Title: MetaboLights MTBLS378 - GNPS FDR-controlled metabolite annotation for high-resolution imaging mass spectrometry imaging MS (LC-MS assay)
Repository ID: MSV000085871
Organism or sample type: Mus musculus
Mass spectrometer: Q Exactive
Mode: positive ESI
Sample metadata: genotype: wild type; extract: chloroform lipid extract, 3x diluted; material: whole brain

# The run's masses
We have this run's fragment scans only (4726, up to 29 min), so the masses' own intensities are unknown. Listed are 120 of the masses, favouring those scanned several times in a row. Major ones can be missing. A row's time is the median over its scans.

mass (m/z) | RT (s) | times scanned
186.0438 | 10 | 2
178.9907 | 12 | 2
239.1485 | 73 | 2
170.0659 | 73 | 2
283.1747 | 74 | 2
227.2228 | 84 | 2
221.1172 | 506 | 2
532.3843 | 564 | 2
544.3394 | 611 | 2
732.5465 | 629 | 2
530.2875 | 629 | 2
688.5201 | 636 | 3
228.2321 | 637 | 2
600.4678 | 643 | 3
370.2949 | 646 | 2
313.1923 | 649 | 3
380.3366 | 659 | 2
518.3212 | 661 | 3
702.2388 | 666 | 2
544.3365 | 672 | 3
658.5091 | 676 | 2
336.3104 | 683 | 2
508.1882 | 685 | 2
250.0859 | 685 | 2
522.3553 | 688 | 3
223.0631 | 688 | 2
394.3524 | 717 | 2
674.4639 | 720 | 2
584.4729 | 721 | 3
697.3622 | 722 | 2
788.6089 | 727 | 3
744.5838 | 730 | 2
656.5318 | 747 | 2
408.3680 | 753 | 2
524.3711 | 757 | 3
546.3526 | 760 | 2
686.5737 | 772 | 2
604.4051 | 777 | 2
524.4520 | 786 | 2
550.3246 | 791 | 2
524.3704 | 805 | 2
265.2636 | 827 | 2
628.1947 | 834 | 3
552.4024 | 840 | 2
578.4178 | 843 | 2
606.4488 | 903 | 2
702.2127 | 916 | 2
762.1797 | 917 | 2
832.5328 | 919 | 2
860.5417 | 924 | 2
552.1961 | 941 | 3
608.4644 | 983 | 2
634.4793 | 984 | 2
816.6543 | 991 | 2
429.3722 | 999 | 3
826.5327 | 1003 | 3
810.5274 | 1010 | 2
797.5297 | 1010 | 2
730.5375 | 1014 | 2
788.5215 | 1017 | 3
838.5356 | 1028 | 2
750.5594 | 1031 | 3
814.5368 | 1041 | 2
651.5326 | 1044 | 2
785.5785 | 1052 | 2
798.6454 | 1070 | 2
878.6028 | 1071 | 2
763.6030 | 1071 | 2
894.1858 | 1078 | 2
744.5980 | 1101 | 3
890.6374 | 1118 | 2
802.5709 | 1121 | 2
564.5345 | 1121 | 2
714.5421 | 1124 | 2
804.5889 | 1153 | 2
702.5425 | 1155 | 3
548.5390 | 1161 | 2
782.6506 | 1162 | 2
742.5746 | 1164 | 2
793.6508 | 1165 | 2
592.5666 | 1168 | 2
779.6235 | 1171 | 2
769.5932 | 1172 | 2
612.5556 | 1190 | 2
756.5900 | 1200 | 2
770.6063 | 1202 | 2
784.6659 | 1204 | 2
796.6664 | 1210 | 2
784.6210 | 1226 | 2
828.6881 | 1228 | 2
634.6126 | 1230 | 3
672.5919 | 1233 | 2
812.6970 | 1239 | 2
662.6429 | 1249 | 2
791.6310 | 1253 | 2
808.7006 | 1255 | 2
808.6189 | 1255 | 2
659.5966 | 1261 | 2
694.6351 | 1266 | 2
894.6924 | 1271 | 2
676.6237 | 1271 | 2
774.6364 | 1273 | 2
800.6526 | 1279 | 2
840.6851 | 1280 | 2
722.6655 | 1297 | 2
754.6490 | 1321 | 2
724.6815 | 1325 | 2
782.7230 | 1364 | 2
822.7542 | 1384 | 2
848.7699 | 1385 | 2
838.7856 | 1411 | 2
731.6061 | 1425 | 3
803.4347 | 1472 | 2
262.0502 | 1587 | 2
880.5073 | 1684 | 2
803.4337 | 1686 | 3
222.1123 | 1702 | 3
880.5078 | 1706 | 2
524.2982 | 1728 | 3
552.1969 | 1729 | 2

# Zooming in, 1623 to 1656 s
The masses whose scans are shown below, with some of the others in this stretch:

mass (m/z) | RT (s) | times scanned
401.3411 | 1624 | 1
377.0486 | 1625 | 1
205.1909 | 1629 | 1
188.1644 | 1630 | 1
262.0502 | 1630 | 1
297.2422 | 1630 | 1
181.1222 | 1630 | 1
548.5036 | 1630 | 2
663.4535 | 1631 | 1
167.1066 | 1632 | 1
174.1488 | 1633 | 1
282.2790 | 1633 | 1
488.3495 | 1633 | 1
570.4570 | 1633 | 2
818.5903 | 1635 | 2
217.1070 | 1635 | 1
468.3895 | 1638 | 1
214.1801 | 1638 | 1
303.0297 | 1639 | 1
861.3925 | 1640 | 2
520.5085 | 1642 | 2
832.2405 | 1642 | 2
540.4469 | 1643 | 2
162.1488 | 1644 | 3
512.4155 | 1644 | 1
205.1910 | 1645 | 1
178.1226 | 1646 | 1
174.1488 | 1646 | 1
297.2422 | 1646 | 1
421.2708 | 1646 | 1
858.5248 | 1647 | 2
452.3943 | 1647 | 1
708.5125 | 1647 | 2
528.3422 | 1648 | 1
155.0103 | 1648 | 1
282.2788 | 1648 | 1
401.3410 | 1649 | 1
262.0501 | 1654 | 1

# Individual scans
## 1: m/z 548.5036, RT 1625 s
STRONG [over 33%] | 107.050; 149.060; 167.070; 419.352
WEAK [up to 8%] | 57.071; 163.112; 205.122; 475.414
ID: Likely Irganox 1076, CCCCCCCCCCCCCCCCCCOC(=O)CCc1cc(C(C)(C)C)c(O)c(C(C)(C)C)c1 or a close isomer (C35H62O3, [M+NH4]+). Class: Fatty Acyls.
Assigned peaks:
- 475.414 C31H55O3+ (loss of C4H11N)
- 419.352 C27H47O3+
- 205.122 C13H17O2+
- 167.070 C9H11O3+
- 163.112 C11H15O+
- 149.060 C9H9O2+
- 107.050 C7H7O+

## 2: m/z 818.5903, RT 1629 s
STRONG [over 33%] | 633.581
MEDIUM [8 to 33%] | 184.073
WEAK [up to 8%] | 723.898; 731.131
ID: C44H85NO10P+; most likely C44H84NO10P as [M+H]+. No structure assigned. Class: Glycerophospholipids.
Assigned peaks:
- 633.581 C41H77O4+

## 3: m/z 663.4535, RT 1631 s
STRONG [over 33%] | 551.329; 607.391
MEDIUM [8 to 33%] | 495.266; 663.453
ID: Likely Tris(2,4-di-tert-butylphenyl)phosphate, CC(C)(C)c1ccc(OP(=O)(Oc2ccc(C(C)(C)C)cc2C(C)(C)C)Oc2ccc(C(C)(C)C)cc2C(C)(C)C)c(C(C)(C)C)c1 (C42H63O4P, [M+H]+).
Assigned peaks:
- 663.453 C42H64O4P+ precursor
- 607.391 C38H56O4P+ (loss of C4H8)
- 551.329 C34H48O4P+
- 495.266 C30H40O4P+
Structure candidates for C42H63O4P [M+H]+, most likely first:
- Tris(2,4-di-tert-butylphenyl)phosphate, CC(C)(C)c1ccc(OP(=O)(Oc2ccc(C(C)(C)C)cc2C(C)(C)C)Oc2ccc(C(C)(C)C)cc2C(C)(C)C)c(C(C)(C)C)c1 0.78
- something else 0.22

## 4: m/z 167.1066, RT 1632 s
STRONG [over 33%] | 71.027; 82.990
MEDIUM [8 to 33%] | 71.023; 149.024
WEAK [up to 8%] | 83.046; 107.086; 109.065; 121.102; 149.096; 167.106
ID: Ion formula probably C10H15O2+. The call may need more than this one scan. Much of the strong signal is not assigned to this ion.

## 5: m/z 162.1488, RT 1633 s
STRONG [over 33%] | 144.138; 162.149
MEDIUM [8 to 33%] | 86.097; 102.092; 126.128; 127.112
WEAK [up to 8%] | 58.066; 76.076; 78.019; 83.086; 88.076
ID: The ion is C8H20NO2+.
Assigned peaks:
- 162.149 C8H20NO2+ precursor
- 144.138 C8H18NO+ (loss of H2O)
- 127.112 C8H15O+ (loss of H2O + NH3)
- 126.128 C8H16N+ (loss of 2 H2O)
- 102.092 C5H12NO+ (loss of C3H8O)
- 86.097 C5H12N+ (loss of C3H8O2)
- 76.076 C3H10NO+ (loss of C5H10O)
- 58.066 C3H8N+

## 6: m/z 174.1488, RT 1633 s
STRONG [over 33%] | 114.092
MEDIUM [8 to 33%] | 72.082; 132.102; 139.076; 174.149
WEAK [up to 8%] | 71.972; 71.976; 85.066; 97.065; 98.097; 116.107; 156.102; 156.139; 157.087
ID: C9H20NO2+; most likely C9H19NO2 as [M+H]+. No structure assigned.
Assigned peaks:
- 174.149 C9H20NO2+ precursor
- 156.139 C9H18NO+ (loss of H2O)
- 132.102 C6H14NO2+ (loss of C3H6)
- 116.107 C6H14NO+ (loss of C3H6O)
- 114.092 C6H12NO+ (loss of C3H8O)
- 72.082 C4H10N+
Structure candidates for C9H19NO2 [M+H]+, most likely first:
- CC(=O)CC(C)NC(C)(C)CO (in silico) 0.14
- something else 0.86

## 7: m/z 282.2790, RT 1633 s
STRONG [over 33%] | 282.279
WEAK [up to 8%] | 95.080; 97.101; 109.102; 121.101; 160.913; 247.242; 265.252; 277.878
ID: The ion is C18H36NO+.
Assigned peaks:
- 282.279 C18H36NO+ precursor
- 265.252 C18H33O+ (loss of NH3)
- 247.242 C18H31+ (loss of H2O + NH3)
- 121.101 C9H13+
- 109.102 C8H13+
- 97.101 C7H13+

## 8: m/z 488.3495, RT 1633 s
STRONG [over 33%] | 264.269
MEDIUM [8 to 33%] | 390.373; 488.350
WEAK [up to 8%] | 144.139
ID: Probably CerP 26:1;O2, C26H52NO6P, as [M+H-H2O]+.
Assigned peaks:
- 488.350 C26H51NO5P+ precursor
- 390.373 C26H48NO+ (loss of H3PO4)
- 264.269 C18H34N+

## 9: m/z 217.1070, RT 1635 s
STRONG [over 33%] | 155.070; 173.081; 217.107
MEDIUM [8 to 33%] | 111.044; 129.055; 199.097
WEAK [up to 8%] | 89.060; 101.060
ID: The ion is C10H17O5+. This scan alone may not settle the call.
Assigned peaks:
- 217.107 C10H17O5+ precursor
- 199.097 C10H15O4+ (loss of H2O)
- 173.081 C8H13O4+ (loss of C2H4O)
- 155.070 C8H11O3+ (loss of C2H6O2)
- 129.055 C6H9O3+ (loss of C4H8O2)
- 111.044 C6H7O2+
- 89.060 C4H9O2+

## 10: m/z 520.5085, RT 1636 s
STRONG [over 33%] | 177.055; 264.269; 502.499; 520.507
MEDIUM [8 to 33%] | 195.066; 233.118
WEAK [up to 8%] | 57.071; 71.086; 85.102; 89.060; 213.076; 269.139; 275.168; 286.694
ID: Cer 18:1;O2/16:0, C34H67NO3, [M+H-H2O]+; ceramide by its class-specific fragments. Double-bond positions are not determined.
Assigned peaks:
- 520.507 C34H66NO2+ precursor
- 502.499 C34H64NO+ (loss of H2O)
- 264.269 C18H34N+

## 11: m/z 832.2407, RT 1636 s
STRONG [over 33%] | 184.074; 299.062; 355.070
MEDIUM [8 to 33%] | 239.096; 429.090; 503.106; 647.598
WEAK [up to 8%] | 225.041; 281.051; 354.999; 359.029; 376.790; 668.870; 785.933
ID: Likely siloxane background ion.

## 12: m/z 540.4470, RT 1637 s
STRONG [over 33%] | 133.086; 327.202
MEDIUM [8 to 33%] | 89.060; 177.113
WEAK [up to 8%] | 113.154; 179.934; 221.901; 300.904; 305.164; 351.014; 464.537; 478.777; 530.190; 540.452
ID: [M+NH4]+ of C28H58O8; a weak lead is CCCCCCCCCCCCCCOCCOCCOCCOCCOCCOCCOCCO or something close to it. Class: Organooxygen compounds.
Assigned peaks:
- 540.452 C28H62NO8+ precursor
- 327.202 C14H31O8+

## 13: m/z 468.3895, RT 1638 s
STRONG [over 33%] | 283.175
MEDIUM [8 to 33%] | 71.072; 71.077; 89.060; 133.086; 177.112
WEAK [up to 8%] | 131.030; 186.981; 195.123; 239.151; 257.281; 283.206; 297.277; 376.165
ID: C24H54NO7+; most likely C24H50O7 as [M+NH4]+. No structure assigned.
Assigned peaks:
- 283.175 C12H27O7+

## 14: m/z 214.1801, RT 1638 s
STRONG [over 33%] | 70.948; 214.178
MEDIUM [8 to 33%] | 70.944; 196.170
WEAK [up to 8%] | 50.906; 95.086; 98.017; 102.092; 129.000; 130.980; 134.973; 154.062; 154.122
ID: Mass differences fit H2O to 196.170. Small ions: 154.122 C9H16NO+, 102.092 C5H12NO+.

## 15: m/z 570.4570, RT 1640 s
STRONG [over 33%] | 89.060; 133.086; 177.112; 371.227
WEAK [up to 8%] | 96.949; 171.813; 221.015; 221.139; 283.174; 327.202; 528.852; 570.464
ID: C29H64NO9+; most likely C29H60O9 as [M+NH4]+. No structure assigned.
Assigned peaks:
- 570.464 C29H64NO9+ precursor
- 371.227 C16H35O9+
- 327.202 C14H31O8+
- 283.174 C12H27O7+
- 221.139 C10H21O5+
- 177.112 C8H17O4+
- 133.086 C6H13O3+
- 89.060 C4H9O2+
Structure candidates for C29H60O9 [M+NH4]+, most likely first:
- CCCCCCCCCCCC(C)OCCOCCOCCOCCOCCOCCOCCOCCO 0.23
- CCCCCCCCCCCCCOCCOCCOCCOCCOCCOCCOCCOCCO 0.06
- CCCCCCC(CCCCCC)OCCOCCOCCOCCOCCOCCOCCOCCO (in silico) 0.03
- something else 0.68

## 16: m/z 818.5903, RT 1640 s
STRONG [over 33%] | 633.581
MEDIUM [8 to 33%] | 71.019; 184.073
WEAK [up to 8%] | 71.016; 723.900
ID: [M+H]+ of PS 38:1, C44H84NO10P (rule-based lipid annotation).
Assigned peaks:
- 633.581 C41H77O4+

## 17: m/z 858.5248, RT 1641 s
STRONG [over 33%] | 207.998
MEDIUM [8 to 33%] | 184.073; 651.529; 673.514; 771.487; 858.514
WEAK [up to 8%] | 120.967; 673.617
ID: C46H78NNaO10P+; most likely C46H78NO10P as [M+Na]+. No structure assigned. Class: Glycerophospholipids.
Assigned peaks:
- 207.998 C3H8NNaO6P+

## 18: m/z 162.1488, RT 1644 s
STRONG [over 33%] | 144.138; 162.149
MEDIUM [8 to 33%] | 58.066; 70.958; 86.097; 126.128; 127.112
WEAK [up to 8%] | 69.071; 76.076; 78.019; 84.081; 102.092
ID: The ion is C8H20NO2+.
Assigned peaks:
- 162.149 C8H20NO2+ precursor
- 144.138 C8H18NO+ (loss of H2O)
- 127.112 C8H15O+ (loss of H2O + NH3)
- 126.128 C8H16N+ (loss of 2 H2O)
- 102.092 C5H12NO+ (loss of C3H8O)
- 86.097 C5H12N+ (loss of C3H8O2)
- 76.076 C3H10NO+ (loss of C5H10O)
- 58.066 C3H8N+

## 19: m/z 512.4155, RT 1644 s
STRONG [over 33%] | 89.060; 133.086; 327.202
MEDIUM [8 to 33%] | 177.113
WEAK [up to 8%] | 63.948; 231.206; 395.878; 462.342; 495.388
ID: C26H58NO8+; most likely C26H54O8 as [M+NH4]+. No structure assigned. Class: Organooxygen compounds.
Assigned peaks:
- 495.388 C26H55O8+ (loss of NH3)
- 327.202 C14H31O8+
- 177.113 C8H17O4+
- 133.086 C6H13O3+
- 89.060 C4H9O2+
Structure candidates for C26H54O8 [M+NH4]+, most likely first:
- Dodecylheptaglycol, CCCCCCCCCCCCOCCOCCOCCOCCOCCOCCOCCO 0.18
- CCCCCCCCCCC(C)OCCOCCOCCOCCOCCOCCOCCO (in silico) 0.07
- CCCCCCCC(CCCC)OCCOCCOCCOCCOCCOCCOCCO 0.06
- something else 0.69

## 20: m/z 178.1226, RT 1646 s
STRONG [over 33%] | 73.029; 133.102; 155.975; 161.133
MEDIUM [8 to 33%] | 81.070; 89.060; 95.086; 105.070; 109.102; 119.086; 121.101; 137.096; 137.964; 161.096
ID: Ion formula probably C11H16NO+. The call may need more than this one scan. Much of the strong signal is not assigned to this ion.

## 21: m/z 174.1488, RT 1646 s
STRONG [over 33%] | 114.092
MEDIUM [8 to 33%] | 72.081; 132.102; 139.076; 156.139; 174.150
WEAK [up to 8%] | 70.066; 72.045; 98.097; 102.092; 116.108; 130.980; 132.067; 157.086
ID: C9H20NO2+; most likely C9H19NO2 as [M+H]+. No structure assigned.
Assigned peaks:
- 174.150 C9H20NO2+ precursor
- 156.139 C9H18NO+ (loss of H2O)
- 132.102 C6H14NO2+ (loss of C3H6)
- 114.092 C6H12NO+ (loss of C3H8O)
- 98.097 C6H12N+ (loss of C3H8O2)
- 72.081 C4H10N+
- 72.045 C3H6NO+
Structure candidates for C9H19NO2 [M+H]+, most likely first:
- CC(=O)CC(C)NC(C)(C)CO (in silico) 0.14
- something else 0.86

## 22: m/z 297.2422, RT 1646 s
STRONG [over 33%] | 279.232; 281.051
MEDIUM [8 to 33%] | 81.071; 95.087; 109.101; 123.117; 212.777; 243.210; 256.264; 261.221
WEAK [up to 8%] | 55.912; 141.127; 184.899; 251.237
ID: The ion is C18H33O3+.
Assigned peaks:
- 279.232 C18H31O2+ (loss of H2O)
- 261.221 C18H29O+ (loss of 2 H2O)
- 251.237 C17H31O+ (loss of CH2O2)
- 243.210 C18H27+ (loss of 3 H2O)
- 141.127 C9H17O+
- 123.117 C9H15+
- 109.101 C8H13+
- 81.071 C6H9+

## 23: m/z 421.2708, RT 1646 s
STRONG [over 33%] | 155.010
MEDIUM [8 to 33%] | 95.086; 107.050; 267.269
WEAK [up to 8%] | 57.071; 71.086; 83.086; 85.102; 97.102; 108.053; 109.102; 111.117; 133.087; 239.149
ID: Ion formula probably C21H42O6P+.
Assigned peaks:
- 267.269 C18H35O+
- 155.010 C3H8O5P+
- 109.102 C8H13+
- 107.050 C7H7O+
- 97.102 C7H13+
- 95.086 C7H11+
- 85.102 C6H13+
- 71.086 C5H11+
Structure candidates for C21H41O6P [M+H]+, most likely first:
- CPA(18:0/0:0), CCCCCCCCCCCCCCCCCC(=O)OCC1COP(=O)(O)O1 0.23
- something else 0.77

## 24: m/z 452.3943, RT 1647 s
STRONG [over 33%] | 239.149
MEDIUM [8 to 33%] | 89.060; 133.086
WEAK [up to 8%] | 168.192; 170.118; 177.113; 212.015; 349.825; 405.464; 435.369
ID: [M+NH4]+ of C24H50O6; a weak lead is CCCCCCCCCCCCCCOCCOCCOCCOCCOCCO or something close to it. Class: Organooxygen compounds.
Assigned peaks:
- 239.149 C10H23O6+
Structure candidates for C24H50O6 [M+NH4]+, most likely first:
- CCCCCCCCCCCCCCOCCOCCOCCOCCOCCO 0.42
- something else 0.58

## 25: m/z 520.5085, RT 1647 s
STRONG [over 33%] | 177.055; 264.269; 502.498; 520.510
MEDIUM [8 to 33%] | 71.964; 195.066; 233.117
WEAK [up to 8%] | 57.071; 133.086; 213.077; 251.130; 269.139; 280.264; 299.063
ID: Fragments are those of a ceramide. Mass fits Cer 18:1;O2/16:0, C34H67NO3, as [M+H-H2O]+.
Assigned peaks:
- 520.510 C34H66NO2+ precursor
- 502.498 C34H64NO+ (loss of H2O)
- 280.264 C18H34NO+
- 264.269 C18H34N+
- 57.071 C4H9+

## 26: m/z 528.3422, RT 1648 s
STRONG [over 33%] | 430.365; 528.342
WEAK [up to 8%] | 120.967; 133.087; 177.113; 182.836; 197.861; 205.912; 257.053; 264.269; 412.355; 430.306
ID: Lipid CerP 26:1;O2 (C26H52NO6P, [M+Na]+); chains and positions are not fixed.
Assigned peaks:
- 528.342 C26H52NNaO6P+ precursor
- 430.365 C26H49NNaO2+ (loss of H3PO4)

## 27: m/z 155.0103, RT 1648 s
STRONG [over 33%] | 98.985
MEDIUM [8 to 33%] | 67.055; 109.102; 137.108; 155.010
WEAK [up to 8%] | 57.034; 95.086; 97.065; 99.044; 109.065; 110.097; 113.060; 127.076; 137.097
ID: Ion formula probably C3H8O5P+. The call may need more than this one scan.
Assigned peaks:
- 155.010 C3H8O5P+ precursor
- 98.985 H4O4P+ (loss of C3H4O)
- 57.034 C3H5O+ (loss of H3PO4)
Structure candidates for C3H9O6P [M+H-H2O]+, most likely first:
- Glycerol 3-phosphate, O=P(O)(O)OCC(O)CO 0.28
- something else 0.72

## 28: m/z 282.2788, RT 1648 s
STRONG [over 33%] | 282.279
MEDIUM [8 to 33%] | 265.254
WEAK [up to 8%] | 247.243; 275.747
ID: The ion is C18H36NO+. Class: Fatty Acyls.
Assigned peaks:
- 282.279 C18H36NO+ precursor
- 265.254 C18H33O+ (loss of NH3)
- 247.243 C18H31+ (loss of H2O + NH3)

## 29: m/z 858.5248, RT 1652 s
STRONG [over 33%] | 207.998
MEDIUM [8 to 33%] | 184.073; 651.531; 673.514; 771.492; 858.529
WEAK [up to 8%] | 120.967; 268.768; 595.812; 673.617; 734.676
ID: C46H78NNaO10P+; most likely C46H78NO10P as [M+Na]+. No structure assigned. Class: Glycerophospholipids.
Assigned peaks:
- 858.529 C46H78NNaO10P+ precursor
- 771.492 C43H73NaO8P+ (loss of C3H5NO2)
- 207.998 C3H8NNaO6P+

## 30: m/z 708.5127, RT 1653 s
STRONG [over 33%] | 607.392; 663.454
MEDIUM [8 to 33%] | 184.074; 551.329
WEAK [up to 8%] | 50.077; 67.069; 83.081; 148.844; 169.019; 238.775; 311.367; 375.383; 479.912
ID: Mass differences fit C2H7N to 663.454. Ranked ion formulas (unconfirmed): C37H71N3NaO8+ 0.08.

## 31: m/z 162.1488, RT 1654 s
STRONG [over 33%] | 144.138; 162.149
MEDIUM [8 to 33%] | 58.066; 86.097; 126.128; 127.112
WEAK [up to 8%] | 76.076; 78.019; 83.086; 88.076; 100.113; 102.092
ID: The ion is C8H20NO2+.
Assigned peaks:
- 162.149 C8H20NO2+ precursor
- 144.138 C8H18NO+ (loss of H2O)
- 127.112 C8H15O+ (loss of H2O + NH3)
- 126.128 C8H16N+ (loss of 2 H2O)
- 102.092 C5H12NO+ (loss of C3H8O)
- 86.097 C5H12N+ (loss of C3H8O2)
- 76.076 C3H10NO+ (loss of C5H10O)
- 58.066 C3H8N+

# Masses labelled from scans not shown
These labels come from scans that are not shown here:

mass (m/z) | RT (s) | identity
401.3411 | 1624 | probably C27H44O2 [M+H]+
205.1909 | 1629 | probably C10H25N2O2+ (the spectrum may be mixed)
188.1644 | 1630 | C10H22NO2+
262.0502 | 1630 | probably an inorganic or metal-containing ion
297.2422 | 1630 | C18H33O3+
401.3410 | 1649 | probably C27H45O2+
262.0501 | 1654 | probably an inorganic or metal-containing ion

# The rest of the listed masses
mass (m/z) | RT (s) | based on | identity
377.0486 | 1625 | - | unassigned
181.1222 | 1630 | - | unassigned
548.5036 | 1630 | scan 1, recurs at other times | likely Irganox 1076 or an isomer, C35H62O3 [M+NH4]+, usually a lab contaminant (perhaps background, or a peak's tail)
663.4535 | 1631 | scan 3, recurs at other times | likely Tris(2,4-di-tert-butylphenyl)phosphate, C42H63O4P [M+H]+, usually a lab contaminant (perhaps background, or a peak's tail)
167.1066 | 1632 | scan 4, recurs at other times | tentatively C10H15O2+ (the spectrum may be mixed) (perhaps background, or a peak's tail)
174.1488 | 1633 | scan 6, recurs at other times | probably C9H19NO2 [M+H]+ (perhaps background, or a peak's tail)
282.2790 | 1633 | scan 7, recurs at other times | C18H36NO+ (perhaps background, or a peak's tail)
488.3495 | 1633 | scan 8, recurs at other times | likely CerP 26:1;O2, C26H52NO6P [M+H-H2O]+, often an added standard (perhaps background, or a peak's tail)
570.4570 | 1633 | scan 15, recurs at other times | probably C29H60O9 [M+NH4]+ (perhaps background, or a peak's tail)
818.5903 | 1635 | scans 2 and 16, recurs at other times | PS 38:1, C44H84NO10P [M+H]+ (perhaps background, or a peak's tail)
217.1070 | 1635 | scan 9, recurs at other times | probably C10H17O5+ (perhaps background, or a peak's tail)
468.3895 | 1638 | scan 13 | probably C24H50O7 [M+NH4]+
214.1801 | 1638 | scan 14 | unassigned
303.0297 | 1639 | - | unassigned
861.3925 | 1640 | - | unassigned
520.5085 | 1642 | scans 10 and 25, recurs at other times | Cer 18:1;O2/16:0, C34H67NO3 [M+H-H2O]+ (perhaps background, or a peak's tail)
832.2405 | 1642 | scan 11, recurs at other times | probably a siloxane background ion (perhaps background, or a peak's tail)
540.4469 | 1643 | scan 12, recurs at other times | tentatively CCCCCCCCCCCCCCOCCOCCOCCOCCOCCOCCOCCO or an isomer, C28H58O8 [M+NH4]+, usually a lab contaminant (perhaps background, or a peak's tail)
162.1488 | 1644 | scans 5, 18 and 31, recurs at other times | C8H20NO2+ (perhaps background, or a peak's tail)
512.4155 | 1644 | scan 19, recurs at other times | probably C26H54O8 [M+NH4]+ (perhaps background, or a peak's tail)
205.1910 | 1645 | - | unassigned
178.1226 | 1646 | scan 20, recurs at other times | tentatively C11H16NO+ (the spectrum may be mixed) (perhaps background, or a peak's tail)
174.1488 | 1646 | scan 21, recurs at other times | probably C9H19NO2 [M+H]+ (perhaps background, or a peak's tail)
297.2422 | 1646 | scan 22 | C18H33O3+
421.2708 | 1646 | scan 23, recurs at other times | tentatively C21H42O6P+ (perhaps background, or a peak's tail)
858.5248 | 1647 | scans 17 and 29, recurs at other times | probably C46H78NO10P [M+Na]+ (perhaps background, or a peak's tail)
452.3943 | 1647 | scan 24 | tentatively CCCCCCCCCCCCCCOCCOCCOCCOCCOCCO or an isomer, C24H50O6 [M+NH4]+, usually a lab contaminant
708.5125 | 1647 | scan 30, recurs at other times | unassigned (perhaps background, or a peak's tail)
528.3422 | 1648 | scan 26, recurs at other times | CerP 26:1;O2, C26H52NO6P [M+Na]+ (perhaps background, or a peak's tail)
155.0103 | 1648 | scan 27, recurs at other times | tentatively C3H8O5P+ (perhaps background, or a peak's tail)
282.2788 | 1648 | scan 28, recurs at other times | C18H36NO+ (perhaps background, or a peak's tail)